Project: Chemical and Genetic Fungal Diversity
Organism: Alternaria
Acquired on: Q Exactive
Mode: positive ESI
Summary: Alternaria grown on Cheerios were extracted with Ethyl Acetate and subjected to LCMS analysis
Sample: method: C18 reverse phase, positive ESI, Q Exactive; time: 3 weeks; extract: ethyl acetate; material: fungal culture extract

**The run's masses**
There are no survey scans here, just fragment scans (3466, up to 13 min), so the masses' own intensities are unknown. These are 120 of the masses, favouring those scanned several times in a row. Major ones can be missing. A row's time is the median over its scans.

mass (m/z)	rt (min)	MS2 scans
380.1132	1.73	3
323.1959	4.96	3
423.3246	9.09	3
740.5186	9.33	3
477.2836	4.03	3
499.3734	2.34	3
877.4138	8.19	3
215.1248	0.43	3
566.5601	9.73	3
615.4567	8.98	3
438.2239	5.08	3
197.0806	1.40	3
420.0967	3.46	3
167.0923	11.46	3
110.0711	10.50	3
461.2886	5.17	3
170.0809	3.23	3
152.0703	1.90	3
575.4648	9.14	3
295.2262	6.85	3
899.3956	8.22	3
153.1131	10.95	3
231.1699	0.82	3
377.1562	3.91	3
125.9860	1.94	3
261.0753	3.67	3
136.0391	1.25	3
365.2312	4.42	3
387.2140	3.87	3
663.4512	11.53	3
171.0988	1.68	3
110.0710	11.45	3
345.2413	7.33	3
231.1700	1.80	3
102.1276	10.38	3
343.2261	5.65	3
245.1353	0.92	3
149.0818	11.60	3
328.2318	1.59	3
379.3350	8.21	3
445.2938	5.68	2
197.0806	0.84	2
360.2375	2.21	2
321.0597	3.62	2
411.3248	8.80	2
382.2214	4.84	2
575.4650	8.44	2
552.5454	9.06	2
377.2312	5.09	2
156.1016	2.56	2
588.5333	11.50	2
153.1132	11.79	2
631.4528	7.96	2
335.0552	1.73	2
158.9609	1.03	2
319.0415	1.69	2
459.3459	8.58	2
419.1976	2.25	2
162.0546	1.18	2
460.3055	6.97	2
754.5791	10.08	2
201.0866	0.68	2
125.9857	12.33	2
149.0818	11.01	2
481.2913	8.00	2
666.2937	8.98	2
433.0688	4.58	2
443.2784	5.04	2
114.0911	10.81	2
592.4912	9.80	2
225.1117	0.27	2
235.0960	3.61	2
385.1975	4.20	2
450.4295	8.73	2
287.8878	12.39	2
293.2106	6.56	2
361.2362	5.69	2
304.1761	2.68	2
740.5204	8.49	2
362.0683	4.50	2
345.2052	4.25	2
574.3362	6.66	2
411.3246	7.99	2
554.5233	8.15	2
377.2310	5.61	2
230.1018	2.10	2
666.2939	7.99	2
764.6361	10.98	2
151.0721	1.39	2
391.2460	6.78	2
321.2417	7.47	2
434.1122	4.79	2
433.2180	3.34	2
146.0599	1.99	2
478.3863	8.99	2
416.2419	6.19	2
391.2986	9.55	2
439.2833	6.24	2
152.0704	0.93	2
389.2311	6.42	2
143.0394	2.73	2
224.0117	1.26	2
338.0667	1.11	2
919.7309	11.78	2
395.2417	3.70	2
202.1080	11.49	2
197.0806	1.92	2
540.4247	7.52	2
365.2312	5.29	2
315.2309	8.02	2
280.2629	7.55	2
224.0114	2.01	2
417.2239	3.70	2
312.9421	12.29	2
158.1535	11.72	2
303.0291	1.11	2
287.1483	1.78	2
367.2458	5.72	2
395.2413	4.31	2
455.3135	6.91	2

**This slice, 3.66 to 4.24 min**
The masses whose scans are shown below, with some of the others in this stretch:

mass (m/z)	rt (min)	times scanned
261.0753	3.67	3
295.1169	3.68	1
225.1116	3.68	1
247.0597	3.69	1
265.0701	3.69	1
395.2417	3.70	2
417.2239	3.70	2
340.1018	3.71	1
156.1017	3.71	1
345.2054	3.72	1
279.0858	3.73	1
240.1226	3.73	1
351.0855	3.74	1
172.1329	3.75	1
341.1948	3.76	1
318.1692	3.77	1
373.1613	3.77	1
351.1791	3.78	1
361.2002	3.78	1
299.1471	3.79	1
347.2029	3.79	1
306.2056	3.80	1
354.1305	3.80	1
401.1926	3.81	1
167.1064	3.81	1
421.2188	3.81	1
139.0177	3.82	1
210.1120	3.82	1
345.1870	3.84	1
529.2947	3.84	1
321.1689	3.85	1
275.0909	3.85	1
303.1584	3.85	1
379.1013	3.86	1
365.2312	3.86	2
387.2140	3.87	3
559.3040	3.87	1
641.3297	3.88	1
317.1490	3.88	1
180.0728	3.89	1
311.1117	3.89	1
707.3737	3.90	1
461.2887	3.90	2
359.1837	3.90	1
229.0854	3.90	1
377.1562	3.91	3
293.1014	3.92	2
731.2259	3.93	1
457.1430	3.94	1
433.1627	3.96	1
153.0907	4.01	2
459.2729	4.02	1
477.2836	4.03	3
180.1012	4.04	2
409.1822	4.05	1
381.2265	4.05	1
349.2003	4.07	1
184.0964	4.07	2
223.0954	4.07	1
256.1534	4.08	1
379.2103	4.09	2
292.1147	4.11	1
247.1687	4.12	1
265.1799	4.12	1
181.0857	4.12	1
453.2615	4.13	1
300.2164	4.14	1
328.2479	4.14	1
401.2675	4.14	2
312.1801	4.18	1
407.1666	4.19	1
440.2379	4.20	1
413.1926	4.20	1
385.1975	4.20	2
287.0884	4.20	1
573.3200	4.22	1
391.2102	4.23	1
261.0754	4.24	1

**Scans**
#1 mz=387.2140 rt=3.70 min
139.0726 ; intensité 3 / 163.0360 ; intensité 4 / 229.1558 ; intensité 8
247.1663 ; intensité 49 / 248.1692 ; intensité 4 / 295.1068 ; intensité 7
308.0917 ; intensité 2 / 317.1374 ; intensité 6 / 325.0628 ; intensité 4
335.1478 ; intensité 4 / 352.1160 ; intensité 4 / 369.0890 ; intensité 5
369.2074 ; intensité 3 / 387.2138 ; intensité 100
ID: Ion C21H32NaO5+, likely [M+Na]+ of C21H32O5; structure open.
Peak assignments: 139.0726: C6H12NaO2+; 163.0360: C7H8NaO3+; 229.1558: C14H22NaO+; 247.1663: C14H24NaO2+; 387.2138: C21H32NaO5+ (precursor)

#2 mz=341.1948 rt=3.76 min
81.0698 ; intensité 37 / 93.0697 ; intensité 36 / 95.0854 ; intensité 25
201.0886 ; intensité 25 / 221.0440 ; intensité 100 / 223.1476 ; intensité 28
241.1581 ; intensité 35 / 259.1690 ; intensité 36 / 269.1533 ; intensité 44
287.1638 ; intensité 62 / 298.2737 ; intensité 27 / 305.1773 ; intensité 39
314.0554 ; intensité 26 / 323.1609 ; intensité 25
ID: Losses from the precursor: 3 H2O to 287.1638. Small ions: 95.0854 C7H11+, 93.0697 C7H9+, 81.0698 C6H9+.

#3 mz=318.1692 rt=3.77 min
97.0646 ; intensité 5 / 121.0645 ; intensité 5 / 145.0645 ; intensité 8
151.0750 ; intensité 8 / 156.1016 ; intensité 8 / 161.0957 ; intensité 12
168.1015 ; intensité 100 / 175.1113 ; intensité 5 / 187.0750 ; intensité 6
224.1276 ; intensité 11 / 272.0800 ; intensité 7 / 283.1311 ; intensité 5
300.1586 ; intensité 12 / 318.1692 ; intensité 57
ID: The ion is C18H24NO4+.
Peak assignments: 97.0646: C6H9O+; 121.0645: C8H9O+; 145.0645: C10H9O+; 151.0750: C9H11O2+; 156.1016: C8H14NO2+; 161.0957: C11H13O+; 168.1015: C9H14NO2+; 175.1113: C12H15O+; 187.0750: C12H11O2+; 224.1276: C12H18NO3+ loss of C6H6O; 300.1586: C18H22NO3+ loss of H2O; 318.1692: C18H24NO4+ (precursor)

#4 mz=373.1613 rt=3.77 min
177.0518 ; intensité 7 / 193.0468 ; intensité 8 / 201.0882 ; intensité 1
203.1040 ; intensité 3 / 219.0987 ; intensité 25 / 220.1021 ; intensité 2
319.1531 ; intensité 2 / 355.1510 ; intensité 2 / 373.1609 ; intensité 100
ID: Ion C19H26NaO6+, likely [M+Na]+ of C19H26O6; structure open.
Peak assignments: 177.0518: C8H10NaO3+; 193.0468: C8H10NaO4+; 201.0882: C11H14NaO2+; 203.1040: C11H16NaO2+; 219.0987: C11H16NaO3+; 319.1531: C18H23O5+ loss of CH3NaO; 355.1510: C19H24NaO5+ loss of H2O; 373.1609: C19H26NaO6+ (precursor)

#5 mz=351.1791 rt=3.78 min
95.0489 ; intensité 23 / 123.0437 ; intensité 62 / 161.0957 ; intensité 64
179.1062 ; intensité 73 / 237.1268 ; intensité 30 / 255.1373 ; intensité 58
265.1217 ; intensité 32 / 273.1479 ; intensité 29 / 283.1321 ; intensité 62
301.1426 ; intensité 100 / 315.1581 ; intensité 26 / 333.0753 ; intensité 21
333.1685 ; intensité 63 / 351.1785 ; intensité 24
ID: Comes out with scan 4, and the two masses fit one molecule, C19H26O6, as [M+Na]+ there and [M+H]+ here. That would make the ion C19H27O6+.
Peak assignments: 95.0489: C6H7O+; 123.0437: C7H7O2+; 161.0957: C11H13O+; 179.1062: C11H15O2+; 237.1268: C17H17O+; 255.1373: C17H19O2+; 265.1217: C18H17O2+; 273.1479: C17H21O3+ loss of C2H6O3; 283.1321: C18H19O3+; 301.1426: C18H21O4+; 315.1581: C19H23O4+ loss of 2 H2O; 333.1685: C19H25O5+ loss of H2O; 351.1785: C19H27O6+ (precursor)
Ranked candidates for C19H26O6 [M+H]+: COC(=O)C(C)=CCCC(C)=CCC1(CC(=O)O)CC(=O)CCC1=O 0.07; C=C(CCC(=O)O)C1CCC2(C)OC3=C(CC12)C(=O)C(OC)CC3O (in silico) 0.03; none of these 0.90

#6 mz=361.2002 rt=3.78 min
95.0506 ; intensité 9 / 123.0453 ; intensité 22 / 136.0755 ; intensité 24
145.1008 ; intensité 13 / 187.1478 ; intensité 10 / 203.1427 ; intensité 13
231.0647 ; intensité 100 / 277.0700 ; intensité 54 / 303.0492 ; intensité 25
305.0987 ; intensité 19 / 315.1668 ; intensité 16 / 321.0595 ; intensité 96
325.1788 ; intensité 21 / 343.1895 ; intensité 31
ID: The ion is C21H29O5+.

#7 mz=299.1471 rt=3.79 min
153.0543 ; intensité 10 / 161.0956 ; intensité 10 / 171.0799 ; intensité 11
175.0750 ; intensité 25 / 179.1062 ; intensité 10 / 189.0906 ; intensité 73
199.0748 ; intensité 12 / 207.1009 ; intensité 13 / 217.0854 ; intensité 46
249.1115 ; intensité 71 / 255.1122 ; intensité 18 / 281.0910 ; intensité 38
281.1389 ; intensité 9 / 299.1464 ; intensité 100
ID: Small ions: 153.0543 C8H9O3+.

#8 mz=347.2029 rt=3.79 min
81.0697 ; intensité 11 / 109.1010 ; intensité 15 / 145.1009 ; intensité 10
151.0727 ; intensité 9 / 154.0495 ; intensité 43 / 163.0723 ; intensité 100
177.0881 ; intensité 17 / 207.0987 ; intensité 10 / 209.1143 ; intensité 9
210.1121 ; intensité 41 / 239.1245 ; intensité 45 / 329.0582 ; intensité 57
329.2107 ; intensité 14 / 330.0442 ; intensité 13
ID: Ion C13H27N6O5+, likely [M+H]+ of C13H26N6O5; structure open.
Peak assignments: 81.0697: C6H9+; 109.1010: C8H13+; 154.0495: C7H8NO3+; 163.0723: C6H7N6+; 177.0881: C7H9N6+
Ranked candidates for C13H26N6O5 [M+H]+: COCNc1nc(N(COC)COC)nc(N(COC)COC)n1 0.43; none of these 0.57

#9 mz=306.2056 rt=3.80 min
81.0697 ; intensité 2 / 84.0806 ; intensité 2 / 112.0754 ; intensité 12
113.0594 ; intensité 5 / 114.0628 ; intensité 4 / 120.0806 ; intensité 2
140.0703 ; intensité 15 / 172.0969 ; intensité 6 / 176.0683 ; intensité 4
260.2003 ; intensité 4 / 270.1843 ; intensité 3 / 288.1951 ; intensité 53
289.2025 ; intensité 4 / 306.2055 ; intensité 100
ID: The ion is C18H28NO3+.
Peak assignments: 81.0697: C6H9+; 84.0806: C5H10N+; 112.0754: C6H10NO+; 113.0594: C6H9O2+; 120.0806: C8H10N+; 140.0703: C7H10NO2+; 172.0969: C8H14NO3+; 260.2003: C17H26NO+ loss of CH2O2; 270.1843: C18H24NO+ loss of 2 H2O; 288.1951: C18H26NO2+ loss of H2O; 306.2055: C18H28NO3+ (precursor)

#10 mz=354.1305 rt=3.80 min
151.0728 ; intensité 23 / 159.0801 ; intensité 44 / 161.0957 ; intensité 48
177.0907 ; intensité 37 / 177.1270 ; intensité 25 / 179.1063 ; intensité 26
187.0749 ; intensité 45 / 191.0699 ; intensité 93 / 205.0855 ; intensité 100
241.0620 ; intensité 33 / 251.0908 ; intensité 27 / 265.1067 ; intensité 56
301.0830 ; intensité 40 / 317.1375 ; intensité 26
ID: Reads as calcium adduct ion (CaC11H26N2O8+).

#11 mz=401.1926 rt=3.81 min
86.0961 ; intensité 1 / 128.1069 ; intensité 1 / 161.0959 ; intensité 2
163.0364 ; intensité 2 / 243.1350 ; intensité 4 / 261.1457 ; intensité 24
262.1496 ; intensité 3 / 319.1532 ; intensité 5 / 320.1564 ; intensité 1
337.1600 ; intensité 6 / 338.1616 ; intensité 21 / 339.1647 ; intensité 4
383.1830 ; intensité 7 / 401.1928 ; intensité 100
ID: Ion C21H30NaO6+, likely [M+Na]+ of C21H30O6; structure open. This scan alone may not settle the call.
Peak assignments: 161.0959: C11H13O+; 163.0364: C7H8NaO3+; 243.1350: C14H20NaO2+; 261.1457: C14H22NaO3+; 319.1532: C18H23O5+ loss of C3H7NaO; 383.1830: C21H28NaO5+ loss of H2O; 401.1928: C21H30NaO6+ (precursor)

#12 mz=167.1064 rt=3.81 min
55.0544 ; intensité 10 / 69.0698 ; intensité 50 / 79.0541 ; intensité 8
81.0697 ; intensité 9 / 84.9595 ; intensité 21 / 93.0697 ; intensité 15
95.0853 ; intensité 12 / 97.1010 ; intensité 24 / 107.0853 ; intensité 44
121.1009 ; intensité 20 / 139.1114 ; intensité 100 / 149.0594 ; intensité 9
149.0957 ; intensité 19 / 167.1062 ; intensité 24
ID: The ion is C10H15O2+.
Peak assignments: 55.0544: C4H7+; 69.0698: C5H9+ loss of C5H6O2; 79.0541: C6H7+ loss of C4H8O2; 81.0697: C6H9+ loss of C4H6O2; 93.0697: C7H9+ loss of C3H6O2; 95.0853: C7H11+ loss of C3H4O2; 97.1010: C7H13+ loss of C3H2O2; 107.0853: C8H11+ loss of C2H4O2; 139.1114: C9H15O+ loss of CO; 149.0957: C10H13O+ loss of H2O; 167.1062: C10H15O2+ (precursor)

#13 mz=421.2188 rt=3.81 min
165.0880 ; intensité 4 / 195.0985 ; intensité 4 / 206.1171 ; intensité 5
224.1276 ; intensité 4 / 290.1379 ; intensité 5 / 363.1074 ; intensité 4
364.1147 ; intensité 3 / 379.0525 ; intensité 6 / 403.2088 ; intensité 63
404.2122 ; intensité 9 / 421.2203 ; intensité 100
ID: Ion C21H34NaO7+, likely [M+Na]+ of C21H34O7; structure open.
Peak assignments: 165.0880: C8H14NaO2+; 195.0985: C9H16NaO3+; 403.2088: C21H32NaO6+ loss of H2O; 421.2203: C21H34NaO7+ (precursor)

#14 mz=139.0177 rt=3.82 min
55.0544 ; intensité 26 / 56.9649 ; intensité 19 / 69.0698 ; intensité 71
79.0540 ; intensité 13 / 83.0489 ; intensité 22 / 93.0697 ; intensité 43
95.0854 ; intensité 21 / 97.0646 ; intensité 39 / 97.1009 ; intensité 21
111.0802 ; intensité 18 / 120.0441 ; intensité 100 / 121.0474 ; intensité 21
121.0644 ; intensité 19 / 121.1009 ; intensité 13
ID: Reads as calcium adduct ion (CaC4H7N2O+). This scan alone may not settle the call.

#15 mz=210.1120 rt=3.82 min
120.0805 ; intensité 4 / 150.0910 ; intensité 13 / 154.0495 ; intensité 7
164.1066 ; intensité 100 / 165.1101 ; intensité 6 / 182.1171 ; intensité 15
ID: The ion is C11H16NO3+.
Peak assignments: 120.0805: C8H10N+ loss of C3H6O3; 150.0910: C9H12NO+ loss of C2H4O2; 154.0495: C7H8NO3+ loss of C4H8; 164.1066: C10H14NO+ loss of CH2O2; 182.1171: C10H16NO2+ loss of CO

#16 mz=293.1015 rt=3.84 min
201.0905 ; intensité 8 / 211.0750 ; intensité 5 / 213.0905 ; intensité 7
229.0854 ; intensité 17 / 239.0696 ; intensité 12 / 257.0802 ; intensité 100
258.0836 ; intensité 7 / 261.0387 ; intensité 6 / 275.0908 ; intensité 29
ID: Putatively Altenuene (C15H16O6, [M+H]+): COc1cc(O)c2c(c1)C1=CC(O)C(O)CC1(C)OC2=O. Compound class: Benzopyrans.
Peak assignments: 201.0905: C13H13O2+ loss of C2H4O4; 211.0750: C14H11O2+; 213.0905: C14H13O2+ loss of CH4O4; 229.0854: C14H13O3+ loss of CH2O2 + H2O; 239.0696: C15H11O3+ loss of 3 H2O; 257.0802: C15H13O4+ loss of 2 H2O; 275.0908: C15H15O5+ loss of H2O

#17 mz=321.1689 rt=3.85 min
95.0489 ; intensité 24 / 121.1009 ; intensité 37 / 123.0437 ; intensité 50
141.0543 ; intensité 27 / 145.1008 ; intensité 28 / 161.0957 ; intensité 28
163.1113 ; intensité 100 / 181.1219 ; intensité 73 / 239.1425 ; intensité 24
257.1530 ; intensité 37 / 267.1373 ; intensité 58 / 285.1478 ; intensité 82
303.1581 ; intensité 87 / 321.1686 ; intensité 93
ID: The ion is C18H25O5+.
Peak assignments: 95.0489: C6H7O+; 123.0437: C7H7O2+; 141.0543: C7H9O3+; 145.1008: C11H13+; 161.0957: C11H13O+; 163.1113: C11H15O+; 181.1219: C11H17O2+; 239.1425: C17H19O+; 257.1530: C17H21O2+ loss of CH2O2 + H2O; 267.1373: C18H19O2+ loss of 3 H2O; 285.1478: C18H21O3+ loss of 2 H2O; 303.1581: C18H23O4+ loss of H2O; 321.1686: C18H25O5+ (precursor)

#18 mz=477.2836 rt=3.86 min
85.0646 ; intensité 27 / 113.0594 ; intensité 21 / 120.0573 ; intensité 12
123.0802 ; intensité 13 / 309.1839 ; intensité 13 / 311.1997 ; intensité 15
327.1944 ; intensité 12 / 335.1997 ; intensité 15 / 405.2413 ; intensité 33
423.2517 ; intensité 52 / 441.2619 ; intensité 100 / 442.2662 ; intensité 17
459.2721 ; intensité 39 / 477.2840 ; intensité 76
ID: The ion is C27H41O7+.
Peak assignments: 85.0646: C5H9O+; 113.0594: C6H9O2+; 120.0573: C8H8O+•; 123.0802: C8H11O+; 311.1997: C21H27O2+; 327.1944: C21H27O3+; 405.2413: C27H33O3+; 423.2517: C27H35O4+ loss of 3 H2O; 441.2619: C27H37O5+ loss of 2 H2O; 459.2721: C27H39O6+ loss of H2O; 477.2840: C27H41O7+ (precursor)

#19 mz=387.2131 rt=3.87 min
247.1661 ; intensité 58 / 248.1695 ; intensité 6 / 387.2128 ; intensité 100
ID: Ion C21H32NaO5+, likely [M+Na]+ of C21H32O5; structure open.
Peak assignments: 247.1661: C14H24NaO2+; 387.2128: C21H32NaO5+ (precursor)
Ranked candidates for C21H32O5 [M+Na]+: Talarolutin B, CC1CC(=O)C2=C(O1)OC1(C)CCC3C(C)(C)C(O)CC(O)C3(C)C1C2 0.22; Tricycloalternarene 6a, CC(CCC(O)C(C)(C)O)C1=CCC2(C)OC3=C(CC12)C(=O)CCC3O 0.11; Tricycloalternarene E, CC(CO)CCCC(C)C1=CCC2(C)OC3=C(CC12O)C(=O)C(O)CC3 0.11; Tricycloalternarene 6b, CC(CCC(O)C(C)(C)O)C1=CCC2(C)OC3=C(CC12)C(=O)C(O)CC3 0.08; none of these 0.48

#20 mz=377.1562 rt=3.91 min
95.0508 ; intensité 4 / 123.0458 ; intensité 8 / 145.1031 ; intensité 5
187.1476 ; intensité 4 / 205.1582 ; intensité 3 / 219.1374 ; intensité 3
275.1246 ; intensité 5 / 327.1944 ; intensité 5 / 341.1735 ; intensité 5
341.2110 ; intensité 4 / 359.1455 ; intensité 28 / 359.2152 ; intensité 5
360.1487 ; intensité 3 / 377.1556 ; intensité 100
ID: Ion C18H26NaO7+, likely [M+Na]+ of C18H26O7; structure open.
Peak assignments: 187.1476: C14H19+; 205.1582: C14H21O+; 219.1374: C14H19O2+; 275.1246: C14H20NaO4+; 359.1455: C18H24NaO6+ loss of H2O; 377.1556: C18H26NaO7+ (precursor)

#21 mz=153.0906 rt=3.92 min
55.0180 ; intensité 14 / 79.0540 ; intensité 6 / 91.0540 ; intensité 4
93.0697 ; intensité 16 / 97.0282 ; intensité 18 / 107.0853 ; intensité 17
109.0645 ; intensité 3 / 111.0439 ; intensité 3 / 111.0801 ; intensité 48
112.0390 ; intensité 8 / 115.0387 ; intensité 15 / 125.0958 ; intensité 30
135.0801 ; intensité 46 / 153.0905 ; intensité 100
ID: The ion is C9H13O2+.
Peak assignments: 55.0180: C3H3O+ loss of C6H10O; 79.0540: C6H7+ loss of C3H6O2; 91.0540: C7H7+ loss of C2H6O2; 93.0697: C7H9+ loss of C2H4O2; 97.0282: C5H5O2+ loss of C4H8; 107.0853: C8H11+ loss of CH2O2; 109.0645: C7H9O+ loss of C2H4O; 111.0439: C6H7O2+ loss of C3H6; 111.0801: C7H11O+ loss of C2H2O; 125.0958: C8H13O+ loss of CO; 135.0801: C9H11O+ loss of H2O; 153.0905: C9H13O2+ (precursor)

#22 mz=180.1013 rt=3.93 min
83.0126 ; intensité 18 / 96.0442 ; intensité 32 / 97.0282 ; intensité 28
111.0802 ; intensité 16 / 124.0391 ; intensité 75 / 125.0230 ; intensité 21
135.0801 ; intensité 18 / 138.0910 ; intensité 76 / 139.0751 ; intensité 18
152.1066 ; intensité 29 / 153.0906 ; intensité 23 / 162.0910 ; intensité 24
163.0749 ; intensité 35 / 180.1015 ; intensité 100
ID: Tentative composition C10H14NO2+.
Peak assignments: 83.0126: C4H3O2+ loss of C6H11N; 96.0442: C5H6NO+ loss of C5H8O; 97.0282: C5H5O2+ loss of C5H9N; 111.0802: C7H11O+ loss of C3H3NO; 124.0391: C6H6NO2+ loss of C4H8; 135.0801: C9H11O+ loss of CH3NO; 138.0910: C8H12NO+ loss of C2H2O; 139.0751: C8H11O2+ loss of C2H3N; 152.1066: C9H14NO+ loss of CO; 153.0906: C9H13O2+ loss of HCN; 162.0910: C10H12NO+ loss of H2O; 163.0749: C10H11O2+ loss of NH3; 180.1015: C10H14NO2+ (precursor)

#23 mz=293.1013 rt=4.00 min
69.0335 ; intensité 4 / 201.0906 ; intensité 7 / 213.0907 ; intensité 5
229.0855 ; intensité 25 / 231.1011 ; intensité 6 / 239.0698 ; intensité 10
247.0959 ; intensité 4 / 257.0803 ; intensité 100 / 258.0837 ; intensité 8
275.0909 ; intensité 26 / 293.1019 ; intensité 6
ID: Altenuene, C15H16O6, [M+H]+, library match (level 2). SMILES COc1cc(O)c2c(c1)C1=CC(O)C(O)CC1(C)OC2=O. Compound class: Benzopyrans.
Peak assignments: 201.0906: C13H13O2+ loss of C2H4O4; 213.0907: C14H13O2+ loss of CH4O4; 229.0855: C14H13O3+ loss of CH2O2 + H2O; 231.1011: C14H15O3+ loss of CH2O3; 239.0698: C15H11O3+ loss of 3 H2O; 247.0959: C14H15O4+ loss of CH2O2; 257.0803: C15H13O4+ loss of 2 H2O; 275.0909: C15H15O5+ loss of H2O; 293.1019: C15H17O6+ (precursor)

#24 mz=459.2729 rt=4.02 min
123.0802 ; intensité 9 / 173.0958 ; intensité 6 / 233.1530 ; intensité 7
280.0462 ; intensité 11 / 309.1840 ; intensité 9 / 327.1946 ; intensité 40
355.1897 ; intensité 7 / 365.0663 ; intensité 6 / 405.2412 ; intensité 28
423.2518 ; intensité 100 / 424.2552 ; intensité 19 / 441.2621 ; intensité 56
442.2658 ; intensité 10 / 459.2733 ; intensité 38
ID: The ion is C27H39O6+. Likely class: Steroids and steroid derivatives.
Peak assignments: 123.0802: C8H11O+; 173.0958: C12H13O+; 233.1530: C15H21O2+; 309.1840: C21H25O2+; 327.1946: C21H27O3+; 355.1897: C22H27O4+; 405.2412: C27H33O3+ loss of 3 H2O; 423.2518: C27H35O4+ loss of 2 H2O; 441.2621: C27H37O5+ loss of H2O; 459.2733: C27H39O6+ (precursor)

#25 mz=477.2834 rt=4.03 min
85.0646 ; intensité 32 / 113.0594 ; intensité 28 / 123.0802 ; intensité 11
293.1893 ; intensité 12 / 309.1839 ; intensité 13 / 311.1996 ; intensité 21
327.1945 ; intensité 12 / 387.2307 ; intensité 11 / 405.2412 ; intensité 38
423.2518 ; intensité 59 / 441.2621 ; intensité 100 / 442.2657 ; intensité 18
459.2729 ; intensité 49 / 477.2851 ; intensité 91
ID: The ion is C27H41O7+.
Peak assignments: 85.0646: C5H9O+; 113.0594: C6H9O2+; 123.0802: C8H11O+; 311.1996: C21H27O2+; 327.1945: C21H27O3+; 387.2307: C27H31O2+; 405.2412: C27H33O3+; 423.2518: C27H35O4+ loss of 3 H2O; 441.2621: C27H37O5+ loss of 2 H2O; 459.2729: C27H39O6+ loss of H2O; 477.2851: C27H41O7+ (precursor)

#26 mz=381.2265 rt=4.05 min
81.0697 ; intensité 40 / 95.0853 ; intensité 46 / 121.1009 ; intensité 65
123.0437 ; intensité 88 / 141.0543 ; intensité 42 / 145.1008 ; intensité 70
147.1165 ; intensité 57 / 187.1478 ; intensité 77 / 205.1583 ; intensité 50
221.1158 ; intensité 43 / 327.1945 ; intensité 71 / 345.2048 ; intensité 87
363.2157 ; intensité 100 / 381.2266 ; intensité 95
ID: The ion is C21H33O6+.
Peak assignments: 81.0697: C6H9+; 95.0853: C7H11+; 123.0437: C7H7O2+; 141.0543: C7H9O3+; 145.1008: C11H13+; 147.1165: C11H15+; 187.1478: C14H19+; 205.1583: C14H21O+; 221.1158: C13H17O3+; 327.1945: C21H27O3+ loss of 3 H2O; 345.2048: C21H29O4+ loss of 2 H2O; 363.2157: C21H31O5+ loss of H2O; 381.2266: C21H33O6+ (precursor)

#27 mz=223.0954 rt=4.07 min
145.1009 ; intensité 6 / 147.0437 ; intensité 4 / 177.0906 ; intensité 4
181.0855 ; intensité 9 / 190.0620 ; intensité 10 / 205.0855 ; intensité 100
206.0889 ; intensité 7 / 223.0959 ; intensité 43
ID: Ion C12H15O4+, likely [M+H]+ of C12H14O4; structure open.
Peak assignments: 145.1009: C11H13+ loss of CH2O4; 147.0437: C9H7O2+ loss of C3H8O2; 177.0906: C11H13O2+ loss of CH2O2; 181.0855: C10H13O3+ loss of C2H2O; 190.0620: C11H10O3+•; 205.0855: C12H13O3+ loss of H2O; 223.0959: C12H15O4+ (precursor)

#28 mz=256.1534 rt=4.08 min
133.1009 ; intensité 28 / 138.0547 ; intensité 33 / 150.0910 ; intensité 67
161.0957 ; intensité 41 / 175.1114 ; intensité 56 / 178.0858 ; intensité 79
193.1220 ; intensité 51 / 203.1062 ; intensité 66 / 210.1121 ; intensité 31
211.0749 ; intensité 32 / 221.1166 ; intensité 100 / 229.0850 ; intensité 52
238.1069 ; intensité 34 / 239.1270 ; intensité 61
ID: The ion is C13H22NO4+.
Peak assignments: 133.1009: C10H13+; 150.0910: C9H12NO+; 161.0957: C11H13O+; 175.1114: C12H15O+; 178.0858: C10H12NO2+; 193.1220: C12H17O2+ loss of CH5NO2; 203.1062: C13H15O2+ loss of 2 H2O + NH3; 210.1121: C11H16NO3+ loss of C2H6O; 221.1166: C13H17O3+ loss of H2O + NH3; 239.1270: C13H19O4+ loss of NH3

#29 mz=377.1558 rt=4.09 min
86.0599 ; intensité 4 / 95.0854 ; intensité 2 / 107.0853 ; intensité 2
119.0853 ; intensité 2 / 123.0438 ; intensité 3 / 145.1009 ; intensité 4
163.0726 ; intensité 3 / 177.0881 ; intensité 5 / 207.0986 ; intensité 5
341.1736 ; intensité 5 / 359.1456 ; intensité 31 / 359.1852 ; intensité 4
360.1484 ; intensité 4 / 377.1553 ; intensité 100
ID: Ion C18H26NaO7+, likely [M+Na]+ of C18H26O7; structure open.
Peak assignments: 95.0854: C7H11+; 107.0853: C8H11+; 119.0853: C9H11+; 123.0438: C7H7O2+; 145.1009: C11H13+; 163.0726: C8H12NaO2+; 177.0881: C9H14NaO2+; 207.0986: C10H16NaO3+; 359.1456: C18H24NaO6+ loss of H2O; 377.1553: C18H26NaO7+ (precursor)

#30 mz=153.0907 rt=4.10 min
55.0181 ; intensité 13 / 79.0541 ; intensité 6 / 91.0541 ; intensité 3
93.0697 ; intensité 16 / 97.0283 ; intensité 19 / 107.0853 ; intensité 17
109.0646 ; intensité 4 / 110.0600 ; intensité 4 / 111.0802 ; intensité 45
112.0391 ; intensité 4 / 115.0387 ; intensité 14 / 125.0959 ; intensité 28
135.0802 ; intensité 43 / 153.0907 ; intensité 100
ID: The ion is C9H13O2+.
Peak assignments: 55.0181: C3H3O+ loss of C6H10O; 79.0541: C6H7+ loss of C3H6O2; 91.0541: C7H7+ loss of C2H6O2; 93.0697: C7H9+ loss of C2H4O2; 97.0283: C5H5O2+ loss of C4H8; 107.0853: C8H11+ loss of CH2O2; 109.0646: C7H9O+ loss of C2H4O; 111.0802: C7H11O+ loss of C2H2O; 125.0959: C8H13O+ loss of CO; 135.0802: C9H11O+ loss of H2O; 153.0907: C9H13O2+ (precursor)

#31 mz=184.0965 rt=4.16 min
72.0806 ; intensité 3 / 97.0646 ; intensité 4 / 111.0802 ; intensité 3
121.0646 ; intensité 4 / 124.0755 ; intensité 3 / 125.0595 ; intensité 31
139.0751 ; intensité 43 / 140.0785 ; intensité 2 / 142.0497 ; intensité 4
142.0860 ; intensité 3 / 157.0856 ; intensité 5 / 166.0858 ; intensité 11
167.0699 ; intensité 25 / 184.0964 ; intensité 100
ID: Ion C9H14NO3+, likely [M+H]+ of C9H13NO3; structure open.
Peak assignments: 72.0806: C4H10N+; 97.0646: C6H9O+ loss of C3H5NO2; 111.0802: C7H11O+ loss of C2H3NO2; 121.0646: C8H9O+ loss of CH5NO2; 124.0755: C7H10NO+ loss of C2H4O2; 125.0595: C7H9O2+ loss of C2H5NO; 139.0751: C8H11O2+ loss of CH3NO; 142.0497: C6H8NO3+ loss of C3H6; 142.0860: C7H12NO2+ loss of C2H2O; 157.0856: C8H13O3+ loss of HCN; 166.0858: C9H12NO2+ loss of H2O; 167.0699: C9H11O3+ loss of NH3; 184.0964: C9H14NO3+ (precursor)
Ranked candidates for C9H13NO3 [M+H]+: 3-Aipta, CC(=O)C1=C(O)C(C(C)C)NC1=O 0.15; none of these 0.85

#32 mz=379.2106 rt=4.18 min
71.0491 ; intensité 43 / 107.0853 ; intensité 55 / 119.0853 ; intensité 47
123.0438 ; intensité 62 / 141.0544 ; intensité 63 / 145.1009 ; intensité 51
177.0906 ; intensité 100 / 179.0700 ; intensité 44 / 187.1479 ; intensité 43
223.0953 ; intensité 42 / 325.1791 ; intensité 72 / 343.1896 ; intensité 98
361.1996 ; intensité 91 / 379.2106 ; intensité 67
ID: Ion C21H31O6+, likely [M+H]+ of C21H30O6; structure open.
Peak assignments: 71.0491: C4H7O+; 107.0853: C8H11+; 119.0853: C9H11+; 123.0438: C7H7O2+; 141.0544: C7H9O3+; 145.1009: C11H13+; 177.0906: C11H13O2+; 179.0700: C10H11O3+; 187.1479: C14H19+; 223.0953: C12H15O4+; 325.1791: C21H25O3+ loss of 3 H2O; 343.1896: C21H27O4+ loss of 2 H2O; 361.1996: C21H29O5+ loss of H2O; 379.2106: C21H31O6+ (precursor)

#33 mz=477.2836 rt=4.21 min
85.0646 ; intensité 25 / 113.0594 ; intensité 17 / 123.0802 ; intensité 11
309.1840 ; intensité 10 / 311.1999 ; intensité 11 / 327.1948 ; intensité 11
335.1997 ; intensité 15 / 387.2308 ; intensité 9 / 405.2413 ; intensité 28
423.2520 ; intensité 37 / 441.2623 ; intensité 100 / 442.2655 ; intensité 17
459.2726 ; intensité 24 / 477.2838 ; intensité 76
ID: The ion is C27H41O7+.
Peak assignments: 85.0646: C5H9O+; 113.0594: C6H9O2+; 123.0802: C8H11O+; 311.1999: C21H27O2+; 327.1948: C21H27O3+; 387.2308: C27H31O2+; 405.2413: C27H33O3+; 423.2520: C27H35O4+ loss of 3 H2O; 441.2623: C27H37O5+ loss of 2 H2O; 459.2726: C27H39O6+ loss of H2O; 477.2838: C27H41O7+ (precursor)

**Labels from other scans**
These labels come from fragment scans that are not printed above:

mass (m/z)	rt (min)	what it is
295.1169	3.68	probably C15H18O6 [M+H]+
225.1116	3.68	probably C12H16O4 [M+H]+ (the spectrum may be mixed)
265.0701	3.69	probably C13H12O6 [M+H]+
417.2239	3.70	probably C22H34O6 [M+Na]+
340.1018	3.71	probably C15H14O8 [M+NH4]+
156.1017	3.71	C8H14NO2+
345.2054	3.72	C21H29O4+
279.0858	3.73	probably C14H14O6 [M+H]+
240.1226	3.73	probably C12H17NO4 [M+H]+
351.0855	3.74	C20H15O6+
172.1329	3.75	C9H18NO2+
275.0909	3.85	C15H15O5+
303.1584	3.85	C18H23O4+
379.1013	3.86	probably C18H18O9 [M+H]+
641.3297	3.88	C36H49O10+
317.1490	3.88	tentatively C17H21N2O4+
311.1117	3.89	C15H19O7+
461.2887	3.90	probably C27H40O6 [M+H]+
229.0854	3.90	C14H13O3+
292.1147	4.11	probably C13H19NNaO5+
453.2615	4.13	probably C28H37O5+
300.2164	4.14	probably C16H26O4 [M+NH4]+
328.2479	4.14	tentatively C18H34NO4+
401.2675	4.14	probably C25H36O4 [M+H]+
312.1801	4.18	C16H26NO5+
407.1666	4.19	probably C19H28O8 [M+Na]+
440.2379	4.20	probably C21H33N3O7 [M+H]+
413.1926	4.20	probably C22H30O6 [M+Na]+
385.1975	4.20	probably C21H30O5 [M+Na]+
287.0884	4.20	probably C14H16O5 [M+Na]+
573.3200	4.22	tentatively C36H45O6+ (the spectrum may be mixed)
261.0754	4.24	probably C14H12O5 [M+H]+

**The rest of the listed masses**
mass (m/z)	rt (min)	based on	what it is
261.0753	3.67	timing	probably [M+H-H2O]+ of the molecule that gives 279.0858 (C14H14O6)
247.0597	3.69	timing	probably [M+H-H2O]+ of the molecule that gives 265.0701 (C13H12O6)
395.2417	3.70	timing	probably [M+H]+ of the molecule that gives 417.2239 (C22H34O6)
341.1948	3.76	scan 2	unknown
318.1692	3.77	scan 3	C18H24NO4+
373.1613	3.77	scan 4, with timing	probably [M+Na]+ of the molecule that gives 351.1791 (C19H26O6)
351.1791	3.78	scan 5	probably C19H26O6 [M+H]+
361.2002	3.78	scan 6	probably C21H29O5+
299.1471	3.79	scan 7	unknown
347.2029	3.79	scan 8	probably C13H26N6O5 [M+H]+
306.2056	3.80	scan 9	C18H28NO3+
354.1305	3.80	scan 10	probably a calcium adduct ion
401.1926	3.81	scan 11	probably C21H30O6 [M+Na]+
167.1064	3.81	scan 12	C10H15O2+
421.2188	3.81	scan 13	probably C21H34O7 [M+Na]+
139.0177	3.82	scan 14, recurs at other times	probably a calcium adduct ion (perhaps background, or a peak's tail)
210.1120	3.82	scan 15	C11H16NO3+
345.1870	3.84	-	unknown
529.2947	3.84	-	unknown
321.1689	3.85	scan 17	C18H25O5+
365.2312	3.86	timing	probably [M+H]+ of the molecule that gives 387.2140 (C21H32O5)
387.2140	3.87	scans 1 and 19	probably C21H32O5 [M+Na]+
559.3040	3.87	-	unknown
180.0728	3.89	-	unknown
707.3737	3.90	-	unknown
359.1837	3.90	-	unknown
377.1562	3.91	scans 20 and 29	probably C18H26O7 [M+Na]+
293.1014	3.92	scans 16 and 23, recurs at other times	putatively Altenuene, C15H16O6 [M+H]+ (perhaps background, or a peak's tail)
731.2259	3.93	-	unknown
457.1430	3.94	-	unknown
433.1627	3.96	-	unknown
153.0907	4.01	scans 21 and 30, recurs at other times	C9H13O2+ (perhaps background, or a peak's tail)
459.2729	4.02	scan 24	C27H39O6+
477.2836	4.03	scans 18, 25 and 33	C27H41O7+
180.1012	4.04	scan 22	tentatively C10H14NO2+
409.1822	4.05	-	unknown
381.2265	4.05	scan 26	C21H33O6+
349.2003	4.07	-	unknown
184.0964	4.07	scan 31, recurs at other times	probably C9H13NO3 [M+H]+ (perhaps background, or a peak's tail)
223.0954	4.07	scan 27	probably C12H14O4 [M+H]+
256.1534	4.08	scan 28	C13H22NO4+
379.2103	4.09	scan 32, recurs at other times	probably C21H30O6 [M+H]+ (perhaps background, or a peak's tail)
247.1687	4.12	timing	probably [M+H-2H2O]+ of the molecule that gives 300.2164 (C16H26O4)
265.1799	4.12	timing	probably [M+H-H2O]+ of the molecule that gives 300.2164 (C16H26O4)
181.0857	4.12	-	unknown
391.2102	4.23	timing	probably [M+H]+ of the molecule that gives 413.1926 (C22H30O6)

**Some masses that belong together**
- At 3.69 min, 2 masses probably come from one molecule, C13H12O6: 265.0701 [M+H]+ and 247.0597 [M+H-H2O]+.
- At 3.70 min, 2 masses probably come from one molecule, C22H34O6: 417.2239 [M+Na]+ and 395.2417 [M+H]+.
- At 3.73 min, 2 masses probably come from one molecule, C14H14O6: 279.0858 [M+H]+ and 261.0753 [M+H-H2O]+.
- At 3.78 min, 2 masses probably come from one molecule, C19H26O6: 351.1791 [M+H]+ and 373.1613 [M+Na]+.
- At 3.87 min, 2 masses probably come from one molecule, C21H32O5: 387.2140 [M+Na]+ and 365.2312 [M+H]+.
- At 4.14 min, 3 masses probably come from one molecule, C16H26O4: 300.2164 [M+NH4]+, 265.1799 [M+H-H2O]+ and 247.1687 [M+H-2H2O]+.
- At 4.20 min, 2 masses probably come from one molecule, C22H30O6: 413.1926 [M+Na]+ and 391.2102 [M+H]+.